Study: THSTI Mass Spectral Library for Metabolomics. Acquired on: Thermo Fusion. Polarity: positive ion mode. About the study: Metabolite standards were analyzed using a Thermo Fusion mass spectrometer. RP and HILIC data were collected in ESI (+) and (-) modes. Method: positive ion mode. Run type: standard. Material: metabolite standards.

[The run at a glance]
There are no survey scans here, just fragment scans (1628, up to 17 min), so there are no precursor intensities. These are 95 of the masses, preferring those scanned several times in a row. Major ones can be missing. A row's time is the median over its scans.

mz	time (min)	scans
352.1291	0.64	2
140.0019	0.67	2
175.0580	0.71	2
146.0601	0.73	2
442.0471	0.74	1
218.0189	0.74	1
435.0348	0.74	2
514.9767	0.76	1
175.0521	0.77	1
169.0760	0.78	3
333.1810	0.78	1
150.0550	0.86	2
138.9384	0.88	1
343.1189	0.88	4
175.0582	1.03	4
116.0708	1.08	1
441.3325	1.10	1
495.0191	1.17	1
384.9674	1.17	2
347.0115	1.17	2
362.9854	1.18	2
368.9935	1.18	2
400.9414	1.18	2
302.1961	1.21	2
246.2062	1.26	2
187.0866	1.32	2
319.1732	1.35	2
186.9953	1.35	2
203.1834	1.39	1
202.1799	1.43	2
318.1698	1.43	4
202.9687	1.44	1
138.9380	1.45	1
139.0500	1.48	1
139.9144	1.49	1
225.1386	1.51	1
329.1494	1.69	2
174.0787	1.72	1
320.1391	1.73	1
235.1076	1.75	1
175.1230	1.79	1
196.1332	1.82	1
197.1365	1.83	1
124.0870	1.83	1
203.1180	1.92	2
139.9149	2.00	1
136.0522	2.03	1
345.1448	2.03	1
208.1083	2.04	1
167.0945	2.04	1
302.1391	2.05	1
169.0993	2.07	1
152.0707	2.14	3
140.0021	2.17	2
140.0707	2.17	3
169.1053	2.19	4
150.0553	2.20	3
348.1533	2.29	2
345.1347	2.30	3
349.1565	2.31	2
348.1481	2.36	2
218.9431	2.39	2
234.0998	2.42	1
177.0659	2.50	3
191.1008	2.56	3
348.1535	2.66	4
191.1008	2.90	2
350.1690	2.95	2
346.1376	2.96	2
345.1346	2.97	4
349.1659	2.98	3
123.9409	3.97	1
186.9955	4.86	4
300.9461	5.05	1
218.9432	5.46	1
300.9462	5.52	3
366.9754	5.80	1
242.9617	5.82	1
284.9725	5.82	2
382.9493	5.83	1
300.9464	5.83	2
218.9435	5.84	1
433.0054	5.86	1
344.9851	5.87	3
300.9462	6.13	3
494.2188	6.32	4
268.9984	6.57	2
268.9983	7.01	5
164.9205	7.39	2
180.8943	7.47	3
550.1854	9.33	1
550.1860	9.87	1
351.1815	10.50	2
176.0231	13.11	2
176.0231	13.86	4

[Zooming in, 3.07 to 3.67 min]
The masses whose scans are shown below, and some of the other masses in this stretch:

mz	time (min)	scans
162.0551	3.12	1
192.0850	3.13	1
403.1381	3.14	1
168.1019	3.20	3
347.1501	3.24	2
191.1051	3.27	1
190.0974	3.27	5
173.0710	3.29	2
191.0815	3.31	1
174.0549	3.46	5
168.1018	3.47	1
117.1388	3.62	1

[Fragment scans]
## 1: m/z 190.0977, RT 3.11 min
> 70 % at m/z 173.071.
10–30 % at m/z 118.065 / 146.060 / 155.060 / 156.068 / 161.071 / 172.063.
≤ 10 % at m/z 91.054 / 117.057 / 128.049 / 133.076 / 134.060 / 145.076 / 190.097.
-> Likely formula C10H11N3O ([M+H]+, ion C10H12N3O+).
Peaks:
  118.065 C8H8N+
  133.076 C8H9N2+
  145.076 C9H9N2+
  146.060 C9H8NO+
  155.060 C10H7N2+
  156.068 C10H8N2+•
  161.071 C9H9N2O+
  172.063 C10H8N2O+•
  173.071 C10H9N2O+
  190.097 C10H12N3O+ (precursor)

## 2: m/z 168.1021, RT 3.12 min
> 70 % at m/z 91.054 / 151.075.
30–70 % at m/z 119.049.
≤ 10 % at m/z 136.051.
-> The ion is C9H14NO2+.
Peaks:
  91.054 C7H7+
  119.049 C8H7O+
  151.075 C9H11O2+

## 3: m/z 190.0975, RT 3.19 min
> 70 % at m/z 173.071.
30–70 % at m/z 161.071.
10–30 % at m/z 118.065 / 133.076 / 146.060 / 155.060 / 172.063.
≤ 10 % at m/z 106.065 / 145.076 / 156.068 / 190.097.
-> Likely formula C10H11N3O ([M+H]+, ion C10H12N3O+).
Peaks:
  106.065 C7H8N+
  118.065 C8H8N+
  133.076 C8H9N2+
  145.076 C9H9N2+
  146.060 C9H8NO+
  155.060 C10H7N2+
  161.071 C9H9N2O+
  172.063 C10H8N2O+•
  173.071 C10H9N2O+
  190.097 C10H12N3O+ (precursor)

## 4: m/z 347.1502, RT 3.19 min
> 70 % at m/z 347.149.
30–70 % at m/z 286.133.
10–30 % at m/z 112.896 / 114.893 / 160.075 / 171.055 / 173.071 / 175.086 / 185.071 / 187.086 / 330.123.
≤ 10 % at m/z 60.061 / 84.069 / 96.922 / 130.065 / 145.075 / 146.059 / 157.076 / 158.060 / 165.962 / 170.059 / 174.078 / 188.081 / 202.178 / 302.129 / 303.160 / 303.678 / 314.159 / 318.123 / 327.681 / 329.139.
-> Ion C20H19N4O2+; neutral C20H18N4O2, RDBE 14; structure open.
Peaks:
  130.065 C9H8N+
  145.075 C9H9N2+
  146.059 C9H8NO+
  157.076 C10H9N2+
  158.060 C10H8NO+
  160.075 C10H10NO+
  170.059 C11H8NO+
  171.055 C10H7N2O+
  173.071 C10H9N2O+
  175.086 C10H11N2O+
  185.071 C11H9N2O+
  187.086 C11H11N2O+
  188.081 C10H10N3O+
  286.133 C19H16N3+
  302.129 C19H16N3O+
  303.160 C19H19N4+
  318.123 C19H16N3O2+
  329.139 C20H17N4O+
  330.123 C20H16N3O2+
  347.149 C20H19N4O2+ (precursor)

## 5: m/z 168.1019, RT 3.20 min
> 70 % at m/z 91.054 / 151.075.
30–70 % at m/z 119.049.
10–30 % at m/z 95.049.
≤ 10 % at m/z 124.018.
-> The ion is C9H14NO2+.
Peaks:
  91.054 C7H7+
  95.049 C6H7O+
  119.049 C8H7O+
  151.075 C9H11O2+

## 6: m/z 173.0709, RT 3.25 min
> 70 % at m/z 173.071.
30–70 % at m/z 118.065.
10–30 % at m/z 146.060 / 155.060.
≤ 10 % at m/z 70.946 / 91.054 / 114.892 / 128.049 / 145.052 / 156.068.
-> The ion is C10H9N2O+.
Peaks:
  91.054 C7H7+
  118.065 C8H8N+
  128.049 C9H6N+
  146.060 C9H8NO+
  155.060 C10H7N2+
  156.068 C10H8N2+•
  173.071 C10H9N2O+ (precursor)

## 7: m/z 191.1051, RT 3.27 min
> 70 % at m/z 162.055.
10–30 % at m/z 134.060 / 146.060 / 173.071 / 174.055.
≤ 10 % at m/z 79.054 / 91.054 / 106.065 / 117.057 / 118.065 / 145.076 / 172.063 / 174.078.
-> Small ions: 118.065 C8H8N+, 91.054 C7H7+.

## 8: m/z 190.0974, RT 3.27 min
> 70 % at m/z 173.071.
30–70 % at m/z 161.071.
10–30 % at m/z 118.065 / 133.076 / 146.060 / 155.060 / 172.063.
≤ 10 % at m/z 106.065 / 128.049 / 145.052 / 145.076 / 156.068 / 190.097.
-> Likely formula C10H11N3O ([M+H]+, ion C10H12N3O+).
Peaks:
  118.065 C8H8N+
  133.076 C8H9N2+
  145.076 C9H9N2+
  146.060 C9H8NO+
  155.060 C10H7N2+
  161.071 C9H9N2O+
  172.063 C10H8N2O+•
  173.071 C10H9N2O+
  190.097 C10H12N3O+ (precursor)

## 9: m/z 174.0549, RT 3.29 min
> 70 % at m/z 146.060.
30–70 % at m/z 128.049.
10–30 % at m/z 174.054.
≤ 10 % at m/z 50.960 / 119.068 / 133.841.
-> Likely formula C10H7NO2 ([M+H]+, ion C10H8NO2+).
Structure candidates for C10H7NO2 [M+H]+, most likely first:
  2-quinolinecarboxylic acid, O=C(O)c1ccc2ccccc2n1, p=0.41
  Quinoline-3-carboxylic acid, O=C(O)c1cnc2ccccc2c1, p=0.17
  N-Phenylmaleimide, O=C1C=CC(=O)N1c1ccccc1, p=0.05
  none of these, p=0.37
Peaks:
  128.049 C9H6N+
  146.060 C9H8NO+
  174.054 C10H8NO2+ (precursor)

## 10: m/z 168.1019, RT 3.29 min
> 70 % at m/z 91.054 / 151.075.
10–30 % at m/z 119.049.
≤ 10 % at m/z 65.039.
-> The ion is C9H14NO2+.
Peaks:
  65.039 C5H5+
  91.054 C7H7+
  119.049 C8H7O+
  151.075 C9H11O2+

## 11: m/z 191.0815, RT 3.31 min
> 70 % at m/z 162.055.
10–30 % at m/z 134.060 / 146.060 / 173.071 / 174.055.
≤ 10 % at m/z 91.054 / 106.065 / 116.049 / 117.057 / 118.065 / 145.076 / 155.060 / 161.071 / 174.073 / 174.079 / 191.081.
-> Likely formula C10H10N2O2 ([M+H]+, ion C10H11N2O2+).
Peaks:
  91.054 C7H7+
  106.065 C7H8N+
  118.065 C8H8N+
  134.060 C8H8NO+
  145.076 C9H9N2+
  146.060 C9H8NO+
  162.055 C9H8NO2+
  173.071 C10H9N2O+
  174.055 C10H8NO2+
  191.081 C10H11N2O2+ (precursor)

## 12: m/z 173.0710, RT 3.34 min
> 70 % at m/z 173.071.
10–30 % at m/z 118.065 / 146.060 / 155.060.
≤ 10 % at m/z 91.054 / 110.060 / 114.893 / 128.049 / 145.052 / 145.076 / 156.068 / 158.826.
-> The ion is C10H9N2O+.
Peaks:
  91.054 C7H7+
  118.065 C8H8N+
  128.049 C9H6N+
  145.052 C9H7NO+•
  145.076 C9H9N2+
  146.060 C9H8NO+
  155.060 C10H7N2+
  156.068 C10H8N2+•
  173.071 C10H9N2O+ (precursor)

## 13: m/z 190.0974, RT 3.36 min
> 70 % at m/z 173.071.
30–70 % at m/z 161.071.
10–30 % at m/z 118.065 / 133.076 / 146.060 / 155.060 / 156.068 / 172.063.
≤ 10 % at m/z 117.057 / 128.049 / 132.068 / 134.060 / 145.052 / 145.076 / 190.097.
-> Likely formula C10H11N3O ([M+H]+, ion C10H12N3O+).
Peaks:
  118.065 C8H8N+
  133.076 C8H9N2+
  134.060 C8H8NO+
  145.076 C9H9N2+
  146.060 C9H8NO+
  155.060 C10H7N2+
  156.068 C10H8N2+•
  161.071 C9H9N2O+
  172.063 C10H8N2O+•
  173.071 C10H9N2O+
  190.097 C10H12N3O+ (precursor)

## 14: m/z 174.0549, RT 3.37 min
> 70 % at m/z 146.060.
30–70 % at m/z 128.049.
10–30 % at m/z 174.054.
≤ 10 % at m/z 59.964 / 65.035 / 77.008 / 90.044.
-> The ion is C10H8NO2+. Likely class: Quinolines and derivatives.
Peaks:
  128.049 C9H6N+
  146.060 C9H8NO+
  174.054 C10H8NO2+ (precursor)

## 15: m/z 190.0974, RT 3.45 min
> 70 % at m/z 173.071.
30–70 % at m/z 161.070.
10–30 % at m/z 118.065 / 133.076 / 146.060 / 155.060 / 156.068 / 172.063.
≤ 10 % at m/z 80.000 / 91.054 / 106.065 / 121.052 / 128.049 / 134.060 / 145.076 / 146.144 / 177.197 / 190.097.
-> Likely formula C10H11N3O ([M+H]+, ion C10H12N3O+).
Peaks:
  118.065 C8H8N+
  133.076 C8H9N2+
  145.076 C9H9N2+
  146.060 C9H8NO+
  155.060 C10H7N2+
  156.068 C10H8N2+•
  161.070 C9H9N2O+
  172.063 C10H8N2O+•
  173.071 C10H9N2O+
  190.097 C10H12N3O+ (precursor)

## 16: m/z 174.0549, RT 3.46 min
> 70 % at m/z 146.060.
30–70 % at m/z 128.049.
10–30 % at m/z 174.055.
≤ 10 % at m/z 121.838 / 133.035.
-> Likely formula C10H7NO2 ([M+H]+, ion C10H8NO2+).
Peaks:
  128.049 C9H6N+
  146.060 C9H8NO+
  174.055 C10H8NO2+ (precursor)

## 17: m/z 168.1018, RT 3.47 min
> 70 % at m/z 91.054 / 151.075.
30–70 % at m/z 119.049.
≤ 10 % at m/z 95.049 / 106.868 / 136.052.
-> The ion is C9H14NO2+. Likely class: Phenols.
Peaks:
  91.054 C7H7+
  95.049 C6H7O+
  119.049 C8H7O+
  151.075 C9H11O2+

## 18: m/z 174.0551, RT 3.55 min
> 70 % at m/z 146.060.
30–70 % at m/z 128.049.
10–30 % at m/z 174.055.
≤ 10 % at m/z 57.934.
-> Likely formula C10H7NO2 ([M+H]+, ion C10H8NO2+).
Structure candidates for C10H7NO2 [M+H]+, most likely first:
  2-quinolinecarboxylic acid, O=C(O)c1ccc2ccccc2n1, p=0.41
  Quinoline-3-carboxylic acid, O=C(O)c1cnc2ccccc2c1, p=0.11
  N-Phenylmaleimide, O=C1C=CC(=O)N1c1ccccc1, p=0.09
  none of these, p=0.39
Peaks:
  128.049 C9H6N+
  146.060 C9H8NO+
  174.055 C10H8NO2+ (precursor)

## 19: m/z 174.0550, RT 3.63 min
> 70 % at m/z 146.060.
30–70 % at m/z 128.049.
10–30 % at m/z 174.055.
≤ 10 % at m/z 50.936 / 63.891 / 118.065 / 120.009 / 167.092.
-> The ion is C10H8NO2+.
Peaks:
  118.065 C8H8N+
  128.049 C9H6N+
  146.060 C9H8NO+
  174.055 C10H8NO2+ (precursor)

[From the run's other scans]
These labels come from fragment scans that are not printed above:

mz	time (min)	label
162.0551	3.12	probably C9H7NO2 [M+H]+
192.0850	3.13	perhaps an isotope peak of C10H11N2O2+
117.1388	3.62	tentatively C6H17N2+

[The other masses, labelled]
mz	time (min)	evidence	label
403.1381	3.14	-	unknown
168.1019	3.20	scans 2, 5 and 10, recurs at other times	C9H14NO2+ (perhaps background, or a peak's tail)
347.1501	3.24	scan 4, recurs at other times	C20H19N4O2+ (perhaps background, or a peak's tail)
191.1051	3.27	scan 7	unknown
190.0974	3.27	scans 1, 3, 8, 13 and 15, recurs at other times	probably C10H11N3O [M+H]+ (perhaps background, or a peak's tail)
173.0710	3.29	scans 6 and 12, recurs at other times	C10H9N2O+ (perhaps background, or a peak's tail)
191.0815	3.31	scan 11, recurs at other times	probably C10H10N2O2 [M+H]+ (perhaps background, or a peak's tail)
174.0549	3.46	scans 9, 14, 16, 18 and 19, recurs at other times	probably C10H7NO2 [M+H]+ (perhaps background, or a peak's tail)
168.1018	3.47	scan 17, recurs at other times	C9H14NO2+ (perhaps background, or a peak's tail)